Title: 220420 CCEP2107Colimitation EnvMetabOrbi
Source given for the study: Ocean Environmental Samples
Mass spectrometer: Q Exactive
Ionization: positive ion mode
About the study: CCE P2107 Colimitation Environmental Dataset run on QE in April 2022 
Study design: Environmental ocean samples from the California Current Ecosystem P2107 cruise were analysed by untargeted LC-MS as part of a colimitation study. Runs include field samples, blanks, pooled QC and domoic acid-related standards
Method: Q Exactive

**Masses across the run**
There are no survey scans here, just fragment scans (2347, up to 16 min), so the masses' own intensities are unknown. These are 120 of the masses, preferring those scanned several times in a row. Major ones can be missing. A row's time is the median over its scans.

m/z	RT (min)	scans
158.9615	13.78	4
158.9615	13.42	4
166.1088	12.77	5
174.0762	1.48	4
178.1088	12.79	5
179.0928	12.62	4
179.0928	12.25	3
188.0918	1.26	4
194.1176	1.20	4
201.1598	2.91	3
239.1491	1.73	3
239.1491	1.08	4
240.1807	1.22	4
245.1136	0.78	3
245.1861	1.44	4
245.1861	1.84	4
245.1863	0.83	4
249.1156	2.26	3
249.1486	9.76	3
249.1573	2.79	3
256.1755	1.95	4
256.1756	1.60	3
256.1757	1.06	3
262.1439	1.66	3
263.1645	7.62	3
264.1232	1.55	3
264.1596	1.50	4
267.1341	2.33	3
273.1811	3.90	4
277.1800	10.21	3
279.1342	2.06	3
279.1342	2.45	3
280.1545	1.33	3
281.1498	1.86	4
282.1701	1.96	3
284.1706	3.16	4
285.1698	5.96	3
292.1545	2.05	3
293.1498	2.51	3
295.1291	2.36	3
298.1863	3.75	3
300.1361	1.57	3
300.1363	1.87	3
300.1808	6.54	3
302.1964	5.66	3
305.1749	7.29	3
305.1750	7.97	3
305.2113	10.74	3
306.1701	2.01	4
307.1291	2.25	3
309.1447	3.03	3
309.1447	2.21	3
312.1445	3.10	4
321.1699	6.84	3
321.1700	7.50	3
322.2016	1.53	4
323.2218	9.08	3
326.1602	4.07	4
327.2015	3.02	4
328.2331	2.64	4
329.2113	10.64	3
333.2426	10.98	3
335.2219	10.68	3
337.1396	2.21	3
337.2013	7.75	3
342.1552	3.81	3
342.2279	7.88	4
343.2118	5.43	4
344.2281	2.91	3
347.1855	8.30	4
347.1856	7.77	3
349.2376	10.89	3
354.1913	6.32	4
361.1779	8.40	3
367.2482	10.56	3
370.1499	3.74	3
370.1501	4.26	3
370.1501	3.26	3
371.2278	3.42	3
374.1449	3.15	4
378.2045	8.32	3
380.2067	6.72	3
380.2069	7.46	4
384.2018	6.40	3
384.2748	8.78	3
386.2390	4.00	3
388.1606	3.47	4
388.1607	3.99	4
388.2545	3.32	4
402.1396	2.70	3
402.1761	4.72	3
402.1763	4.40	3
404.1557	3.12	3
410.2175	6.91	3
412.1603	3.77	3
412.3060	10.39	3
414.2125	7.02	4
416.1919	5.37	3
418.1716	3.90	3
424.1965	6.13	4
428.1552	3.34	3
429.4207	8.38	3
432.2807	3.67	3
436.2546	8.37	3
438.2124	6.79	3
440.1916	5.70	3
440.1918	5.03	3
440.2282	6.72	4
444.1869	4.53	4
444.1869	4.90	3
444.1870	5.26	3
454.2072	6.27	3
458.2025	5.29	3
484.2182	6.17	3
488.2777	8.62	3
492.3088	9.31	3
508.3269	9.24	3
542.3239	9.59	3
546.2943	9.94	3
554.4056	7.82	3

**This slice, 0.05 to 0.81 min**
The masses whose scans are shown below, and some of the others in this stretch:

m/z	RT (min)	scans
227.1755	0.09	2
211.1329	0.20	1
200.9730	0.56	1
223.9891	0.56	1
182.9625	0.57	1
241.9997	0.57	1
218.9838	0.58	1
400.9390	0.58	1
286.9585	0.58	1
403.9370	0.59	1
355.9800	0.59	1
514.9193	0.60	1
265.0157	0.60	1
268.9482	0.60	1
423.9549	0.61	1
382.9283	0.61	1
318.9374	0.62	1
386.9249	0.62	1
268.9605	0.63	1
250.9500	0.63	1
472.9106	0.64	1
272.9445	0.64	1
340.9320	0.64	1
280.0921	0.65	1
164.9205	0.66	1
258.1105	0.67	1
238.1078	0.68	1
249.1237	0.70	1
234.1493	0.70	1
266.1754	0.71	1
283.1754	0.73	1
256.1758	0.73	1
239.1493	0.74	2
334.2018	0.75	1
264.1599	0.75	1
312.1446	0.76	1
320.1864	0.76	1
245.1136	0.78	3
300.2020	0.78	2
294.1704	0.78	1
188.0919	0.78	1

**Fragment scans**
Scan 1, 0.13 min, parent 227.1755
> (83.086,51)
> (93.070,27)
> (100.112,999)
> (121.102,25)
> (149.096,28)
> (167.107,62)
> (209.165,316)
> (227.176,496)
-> Composition C12H23N2O2+; not identified further. Confidence 1.00.
Assigned peaks: 83.086 C6H11+; 100.112 C6H14N+; 167.107 C10H15O2+ (C2H8N2 lost); 209.165 C12H21N2O+ (H2O lost); 227.176 precursor

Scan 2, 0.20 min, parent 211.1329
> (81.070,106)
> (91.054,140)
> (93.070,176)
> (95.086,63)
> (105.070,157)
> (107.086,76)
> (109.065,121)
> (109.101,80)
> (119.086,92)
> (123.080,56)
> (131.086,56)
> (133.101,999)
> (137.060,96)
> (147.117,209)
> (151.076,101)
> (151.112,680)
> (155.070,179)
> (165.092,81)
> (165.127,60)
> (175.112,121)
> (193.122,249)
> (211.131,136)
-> [M+H]+, C12H18O3, CCC=CCC1C(=O)CCC1CC(=O)O, Jasmonic acid [level 2].
Assigned peaks: 81.070 C6H9+; 91.054 C7H7+; 93.070 C7H9+; 95.086 C7H11+; 105.070 C8H9+; 107.086 C8H11+; 109.065 C7H9O+; 109.101 C8H13+; 119.086 C9H11+ (C3H8O3 lost); 123.080 C8H11O+ (C4H8O2 lost); 131.086 C10H11+; 133.101 C10H13+ (C2H6O3 lost); 137.060 C8H9O2+ (C4H10O lost); 147.117 C11H15+ (CH2O2 + H2O lost); 151.076 C9H11O2+ (C3H8O lost); 151.112 C10H15O+ (C2H4O2 lost); 155.070 C8H11O3+ (C4H8 lost); 165.127 C11H17O+ (CH2O2 lost); 175.112 C12H15O+ (2 H2O lost); 193.122 C12H17O2+ (H2O lost); 211.131 precursor

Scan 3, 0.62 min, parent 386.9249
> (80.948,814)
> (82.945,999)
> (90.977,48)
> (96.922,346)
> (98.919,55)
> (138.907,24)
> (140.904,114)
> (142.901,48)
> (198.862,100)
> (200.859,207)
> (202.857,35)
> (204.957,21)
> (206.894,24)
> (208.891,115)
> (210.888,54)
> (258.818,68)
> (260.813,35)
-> Reads as inorganic or metal-containing ion. Confidence 0.80.

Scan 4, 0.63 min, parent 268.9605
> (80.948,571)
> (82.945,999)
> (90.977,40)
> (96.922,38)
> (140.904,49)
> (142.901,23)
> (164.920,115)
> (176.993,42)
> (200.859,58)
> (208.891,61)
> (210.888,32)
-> Reads as inorganic or metal-containing ion. Confidence 0.80.

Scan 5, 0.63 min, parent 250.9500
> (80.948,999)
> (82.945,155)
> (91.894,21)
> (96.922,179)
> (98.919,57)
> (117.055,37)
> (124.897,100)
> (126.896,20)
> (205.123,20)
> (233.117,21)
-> Reads as inorganic or metal-containing ion. Confidence 0.80.

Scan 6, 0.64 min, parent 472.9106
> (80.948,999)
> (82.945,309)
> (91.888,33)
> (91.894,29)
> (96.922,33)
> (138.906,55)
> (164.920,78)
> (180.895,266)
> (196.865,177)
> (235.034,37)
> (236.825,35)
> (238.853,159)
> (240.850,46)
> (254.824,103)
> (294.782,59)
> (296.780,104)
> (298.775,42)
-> Reads as inorganic or metal-containing ion. Confidence 0.80.

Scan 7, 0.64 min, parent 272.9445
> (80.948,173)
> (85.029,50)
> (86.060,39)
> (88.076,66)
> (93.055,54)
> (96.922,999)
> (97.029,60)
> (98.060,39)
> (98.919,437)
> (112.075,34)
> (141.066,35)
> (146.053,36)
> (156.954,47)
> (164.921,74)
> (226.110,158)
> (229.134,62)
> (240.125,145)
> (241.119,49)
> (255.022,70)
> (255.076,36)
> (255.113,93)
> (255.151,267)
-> Reads as inorganic or metal-containing ion. A better scan would help confirm this. Confidence 0.78.

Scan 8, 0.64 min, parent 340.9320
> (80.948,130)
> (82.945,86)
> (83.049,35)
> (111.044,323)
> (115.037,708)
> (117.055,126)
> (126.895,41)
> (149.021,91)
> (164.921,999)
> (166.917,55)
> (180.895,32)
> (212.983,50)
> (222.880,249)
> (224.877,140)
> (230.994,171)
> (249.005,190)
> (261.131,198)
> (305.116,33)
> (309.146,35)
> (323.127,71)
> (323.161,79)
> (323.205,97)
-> Reads as inorganic or metal-containing ion. A better scan would help confirm this. Confidence 0.78.

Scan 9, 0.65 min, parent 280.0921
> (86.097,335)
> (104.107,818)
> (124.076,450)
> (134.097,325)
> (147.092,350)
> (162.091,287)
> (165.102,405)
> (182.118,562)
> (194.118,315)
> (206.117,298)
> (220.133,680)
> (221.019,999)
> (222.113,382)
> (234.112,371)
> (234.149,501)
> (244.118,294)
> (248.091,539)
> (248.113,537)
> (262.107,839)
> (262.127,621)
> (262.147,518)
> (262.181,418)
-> Composition C8H20NNaO6P+; not identified further. This ion alone may not settle the call.

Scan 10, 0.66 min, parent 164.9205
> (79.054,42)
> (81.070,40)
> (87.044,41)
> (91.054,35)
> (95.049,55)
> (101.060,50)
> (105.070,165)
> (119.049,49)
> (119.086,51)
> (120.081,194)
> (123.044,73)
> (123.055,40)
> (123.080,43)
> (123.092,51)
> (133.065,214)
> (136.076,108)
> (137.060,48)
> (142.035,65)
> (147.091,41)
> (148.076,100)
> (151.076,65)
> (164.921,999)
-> Unknown.

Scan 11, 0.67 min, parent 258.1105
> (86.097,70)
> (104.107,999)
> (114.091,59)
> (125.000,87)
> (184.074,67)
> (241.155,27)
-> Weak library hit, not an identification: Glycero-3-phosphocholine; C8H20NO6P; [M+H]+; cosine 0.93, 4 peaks. Ranked ion formulas (unconfirmed): C8H21NO6P+ 0.56; C10H21KNO4+ 0.13. Assuming C8H21NO6P+: fragment formulas: 184.074 C5H15NO4P+, 125.000 C2H6O4P+, 114.091 C6H12NO+, 104.107 C5H14NO+, 86.097 C5H12N+.

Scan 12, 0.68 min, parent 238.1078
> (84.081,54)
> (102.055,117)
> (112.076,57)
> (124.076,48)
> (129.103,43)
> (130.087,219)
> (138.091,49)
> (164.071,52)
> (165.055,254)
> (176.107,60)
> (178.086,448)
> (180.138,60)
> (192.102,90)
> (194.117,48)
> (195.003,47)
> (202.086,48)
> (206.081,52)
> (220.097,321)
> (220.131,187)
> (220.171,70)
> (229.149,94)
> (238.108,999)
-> Ion C12H16NO4+, likely [M+H]+ of C12H15NO4; structure open. Confidence 0.85.
Assigned peaks: 84.081 C5H10N+; 102.055 C4H8NO2+; 112.076 C6H10NO+; 124.076 C7H10NO+; 130.087 C6H12NO2+; 138.091 C8H12NO+; 164.071 C9H10NO2+ (C3H6O2 lost); 165.055 C9H9O3+ (C3H7NO lost); 176.107 C11H14NO+ (CH2O3 lost); 178.086 C10H12NO2+ (C2H4O2 lost); 192.102 C11H14NO2+ (CH2O2 lost); 194.117 C11H16NO2+ (CO2 lost); 202.086 C12H12NO2+ (2 H2O lost); 206.081 C11H12NO3+ (CH4O lost); 220.097 C12H14NO3+ (H2O lost); 238.108 precursor

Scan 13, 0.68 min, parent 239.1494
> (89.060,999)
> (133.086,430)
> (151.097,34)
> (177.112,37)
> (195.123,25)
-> Composition C10H23O6+; not identified further. Confidence 1.00. Class: Organooxygen compounds. May be an in-source fragment.
Assigned peaks: 89.060 C4H9O2+; 133.086 C6H13O3+

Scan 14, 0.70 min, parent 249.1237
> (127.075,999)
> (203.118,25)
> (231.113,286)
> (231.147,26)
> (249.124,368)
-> Composition C13H17N2O3+; not identified further. Confidence 0.99.
Assigned peaks: 127.075 C7H11O2+; 231.113 C13H15N2O2+ (H2O lost); 249.124 precursor

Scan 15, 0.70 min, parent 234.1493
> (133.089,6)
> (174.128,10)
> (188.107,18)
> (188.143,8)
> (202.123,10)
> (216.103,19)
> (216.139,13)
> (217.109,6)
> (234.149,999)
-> Composition C14H20NO2+; not identified further. Confidence 1.00.
Assigned peaks: 174.128 C12H16N+ (C2H4O2 lost); 188.107 C12H14NO+ (C2H6O lost); 188.143 C13H18N+ (CH2O2 lost); 202.123 C13H16NO+ (CH4O lost); 216.139 C14H18NO+ (H2O lost); 234.149 precursor

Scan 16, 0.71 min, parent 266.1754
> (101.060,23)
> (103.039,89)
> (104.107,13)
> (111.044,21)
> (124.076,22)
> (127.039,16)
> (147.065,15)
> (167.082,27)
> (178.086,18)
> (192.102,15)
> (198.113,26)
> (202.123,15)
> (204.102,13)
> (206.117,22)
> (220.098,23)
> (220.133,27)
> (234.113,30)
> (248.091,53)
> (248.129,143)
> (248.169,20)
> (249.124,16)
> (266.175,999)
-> Ion formula probably C15H24NO3+.

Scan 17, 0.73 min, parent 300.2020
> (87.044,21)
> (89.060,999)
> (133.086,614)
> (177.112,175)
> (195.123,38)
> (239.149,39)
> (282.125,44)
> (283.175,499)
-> Best structure, with high confidence: Hexaethylene glycol, OCCOCCOCCOCCOCCOCCO (C12H26O7, [M+NH4]+). Confidence 0.95.
Candidates for C12H26O7 [M+NH4]+, with the chance of each: 0.95 Hexaethylene glycol, OCCOCCOCCOCCOCCOCCO; 0.05 other
Assigned peaks: 89.060 C4H9O2+; 133.086 C6H13O3+; 283.175 C12H27O7+ (NH3 lost)

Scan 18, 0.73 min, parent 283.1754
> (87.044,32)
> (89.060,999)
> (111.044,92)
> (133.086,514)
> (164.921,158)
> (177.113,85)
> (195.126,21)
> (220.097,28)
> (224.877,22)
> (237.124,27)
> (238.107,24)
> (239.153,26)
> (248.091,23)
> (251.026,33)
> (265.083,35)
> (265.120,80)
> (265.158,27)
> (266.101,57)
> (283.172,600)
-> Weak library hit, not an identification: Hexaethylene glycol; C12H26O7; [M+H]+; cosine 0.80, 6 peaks. Ranked ion formulas (unconfirmed): C12H27O7+ 0.62. Top candidate: [M+H]+ of C12H26O7. Assuming C12H27O7+: fragments: 177.113 C8H17O4+, 133.086 C6H13O3+, 111.044 C6H7O2+, 89.060 C4H9O2+.

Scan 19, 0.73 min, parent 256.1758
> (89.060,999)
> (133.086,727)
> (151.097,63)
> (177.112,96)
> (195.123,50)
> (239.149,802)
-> Best structure, with high confidence: pentaethylene glycol, OCCOCCOCCOCCOCCO (C10H22O6, [M+NH4]+). Confidence 0.91.
Candidates for C10H22O6 [M+NH4]+, with the chance of each: 0.91 pentaethylene glycol, OCCOCCOCCOCCOCCO; 0.09 other
Assigned peaks: 89.060 C4H9O2+; 133.086 C6H13O3+; 151.097 C6H15O4+; 177.112 C8H17O4+; 195.123 C8H19O5+ (C2H7NO lost); 239.149 C10H23O6+ (NH3 lost)

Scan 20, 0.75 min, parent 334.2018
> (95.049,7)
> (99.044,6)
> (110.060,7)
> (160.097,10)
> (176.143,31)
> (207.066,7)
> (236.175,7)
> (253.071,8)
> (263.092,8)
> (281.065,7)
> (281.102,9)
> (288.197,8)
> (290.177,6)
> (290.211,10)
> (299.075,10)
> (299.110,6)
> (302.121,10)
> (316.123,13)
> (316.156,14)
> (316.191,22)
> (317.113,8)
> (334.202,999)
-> Ion formula probably C19H28NO4+. Confidence 0.76.
Assigned peaks: 95.049 C6H7O+; 99.044 C5H7O2+; 110.060 C6H8NO+; 160.097 C7H14NO3+; 176.143 C12H18N+; 207.066 C11H11O4+; 290.211 C18H28NO2+ (CO2 lost); 316.191 C19H26NO3+ (H2O lost); 334.202 precursor

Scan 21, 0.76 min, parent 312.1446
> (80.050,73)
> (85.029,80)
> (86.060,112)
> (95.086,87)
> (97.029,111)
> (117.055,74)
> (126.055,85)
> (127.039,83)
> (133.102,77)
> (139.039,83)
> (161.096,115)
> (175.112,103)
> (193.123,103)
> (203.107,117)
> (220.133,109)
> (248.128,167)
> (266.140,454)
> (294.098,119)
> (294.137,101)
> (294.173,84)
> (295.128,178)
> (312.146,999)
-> Tentatively Domoic acid, CC(=CC=CC(C)C(=O)O)C1CNC(C(=O)O)C1CC(=O)O or a related isomer (C15H21NO6, [M+H]+). Confidence 0.60.
Candidates for C15H21NO6 [M+H]+, with the chance of each: 0.35 Domoic acid, CC(=CC=CC(C)C(=O)O)C1CNC(C(=O)O)C1CC(=O)O; 0.65 other
Assigned peaks: 80.050 C5H6N+; 85.029 C4H5O2+; 86.060 C4H8NO+; 95.086 C7H11+; 97.029 C5H5O2+; 117.055 C5H9O3+; 126.055 C6H8NO2+; 127.039 C6H7O3+; 133.102 C10H13+; 139.039 C7H7O3+; 161.096 C11H13O+; 175.112 C12H15O+; 193.123 C12H17O2+; 203.107 C13H15O2+; 220.133 C13H18NO2+ (C2H4O4 lost); 248.128 C14H18NO3+ (CH2O2 + H2O lost); 266.140 C14H20NO4+ (CH2O2 lost); 312.146 precursor

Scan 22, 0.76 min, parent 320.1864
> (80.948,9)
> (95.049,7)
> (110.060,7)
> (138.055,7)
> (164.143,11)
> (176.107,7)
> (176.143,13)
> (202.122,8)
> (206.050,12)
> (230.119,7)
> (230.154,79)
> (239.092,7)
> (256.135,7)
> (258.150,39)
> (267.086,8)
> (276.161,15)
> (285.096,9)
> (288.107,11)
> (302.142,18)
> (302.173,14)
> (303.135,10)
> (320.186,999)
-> Ion formula probably C18H26NO4+. Confidence 0.85.
Assigned peaks: 95.049 C6H7O+; 110.060 C6H8NO+; 138.055 C7H8NO2+; 164.143 C11H18N+; 176.107 C11H14NO+; 176.143 C12H18N+; 202.122 C13H16NO+; 230.154 C15H20NO+ (C3H6O3 lost); 258.150 C16H20NO2+ (C2H6O2 lost); 320.186 precursor

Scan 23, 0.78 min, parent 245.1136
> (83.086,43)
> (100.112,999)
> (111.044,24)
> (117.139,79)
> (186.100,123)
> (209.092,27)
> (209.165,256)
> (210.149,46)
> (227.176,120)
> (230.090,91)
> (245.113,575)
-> Likely Palythine, COC1=C(NCC(=O)O)CC(O)(CO)CC1=N (C10H16N2O5, [M+H]+). Confidence 0.72.
Candidates for C10H16N2O5 [M+H]+, with the chance of each: 0.72 Palythine, COC1=C(NCC(=O)O)CC(O)(CO)CC1=N; 0.28 other
Assigned peaks: 83.086 C6H11+; 100.112 C6H14N+; 245.113 precursor

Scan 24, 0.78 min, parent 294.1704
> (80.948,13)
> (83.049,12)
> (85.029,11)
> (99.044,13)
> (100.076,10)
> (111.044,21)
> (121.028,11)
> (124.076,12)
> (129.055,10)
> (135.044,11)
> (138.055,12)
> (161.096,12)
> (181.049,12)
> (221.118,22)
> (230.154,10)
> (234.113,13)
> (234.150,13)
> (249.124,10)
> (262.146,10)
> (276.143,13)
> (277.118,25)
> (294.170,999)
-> Ion formula probably C16H24NO4+. Confidence 0.79.
Assigned peaks: 83.049 C5H7O+; 85.029 C4H5O2+; 99.044 C5H7O2+; 100.076 C5H10NO+; 111.044 C6H7O2+; 121.028 C7H5O2+; 124.076 C7H10NO+; 129.055 C6H9O3+; 135.044 C8H7O2+; 138.055 C7H8NO2+; 161.096 C11H13O+; 181.049 C9H9O4+; 221.118 C13H17O3+ (C3H7NO lost); 230.154 C15H20NO+ (CH2O2 + H2O lost); 234.113 C13H16NO3+ (C3H8O lost); 234.150 C14H20NO2+ (C2H4O2 lost); 294.170 precursor

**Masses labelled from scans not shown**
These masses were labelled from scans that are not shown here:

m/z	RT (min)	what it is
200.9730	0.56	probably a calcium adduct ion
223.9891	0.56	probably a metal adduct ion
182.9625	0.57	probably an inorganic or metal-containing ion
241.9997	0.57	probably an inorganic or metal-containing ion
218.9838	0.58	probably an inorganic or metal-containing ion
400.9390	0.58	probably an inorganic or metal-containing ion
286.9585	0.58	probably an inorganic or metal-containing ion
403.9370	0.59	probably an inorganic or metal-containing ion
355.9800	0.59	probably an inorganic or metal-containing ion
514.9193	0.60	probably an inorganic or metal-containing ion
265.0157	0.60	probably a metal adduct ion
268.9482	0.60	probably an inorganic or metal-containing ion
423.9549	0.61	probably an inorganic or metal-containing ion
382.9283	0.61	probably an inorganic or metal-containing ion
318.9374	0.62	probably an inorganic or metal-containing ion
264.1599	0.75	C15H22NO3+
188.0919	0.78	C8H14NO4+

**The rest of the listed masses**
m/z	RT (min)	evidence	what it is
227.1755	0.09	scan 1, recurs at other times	C12H23N2O2+ (perhaps background, or a peak's tail)
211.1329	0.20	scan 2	putatively Jasmonic acid, C12H18O3 [M+H]+
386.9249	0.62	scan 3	probably an inorganic or metal-containing ion
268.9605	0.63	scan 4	probably an inorganic or metal-containing ion
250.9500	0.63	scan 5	probably an inorganic or metal-containing ion
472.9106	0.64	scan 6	probably an inorganic or metal-containing ion
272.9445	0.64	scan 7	probably an inorganic or metal-containing ion
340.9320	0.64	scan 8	probably an inorganic or metal-containing ion
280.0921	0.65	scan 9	probably C8H20NNaO6P+
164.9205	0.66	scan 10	not assigned
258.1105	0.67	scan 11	not assigned
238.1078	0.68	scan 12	probably C12H15NO4 [M+H]+
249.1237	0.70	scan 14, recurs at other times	C13H17N2O3+ (perhaps background, or a peak's tail)
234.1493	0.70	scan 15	C14H20NO2+
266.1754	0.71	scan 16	tentatively C15H24NO3+
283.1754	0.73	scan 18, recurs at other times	not assigned (perhaps background, or a peak's tail)
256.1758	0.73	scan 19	pentaethylene glycol, C10H22O6 [M+NH4]+, usually a lab contaminant
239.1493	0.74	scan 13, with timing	probably [M+H]+ of the molecule that gives 256.1758 (pentaethylene glycol), usually a lab contaminant
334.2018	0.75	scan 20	tentatively C19H28NO4+
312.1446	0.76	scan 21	tentatively Domoic acid or an isomer, C15H21NO6 [M+H]+
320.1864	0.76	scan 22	tentatively C18H26NO4+
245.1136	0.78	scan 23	likely Palythine, C10H16N2O5 [M+H]+
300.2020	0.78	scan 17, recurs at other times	Hexaethylene glycol, C12H26O7 [M+NH4]+, usually a lab contaminant (perhaps background, or a peak's tail)
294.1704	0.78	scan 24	tentatively C16H24NO4+

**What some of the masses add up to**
- At 0.73 min, 2 masses probably come from one molecule, pentaethylene glycol (C10H22O6), usually a lab contaminant: 256.1758 [M+NH4]+ and 239.1493 [M+H]+.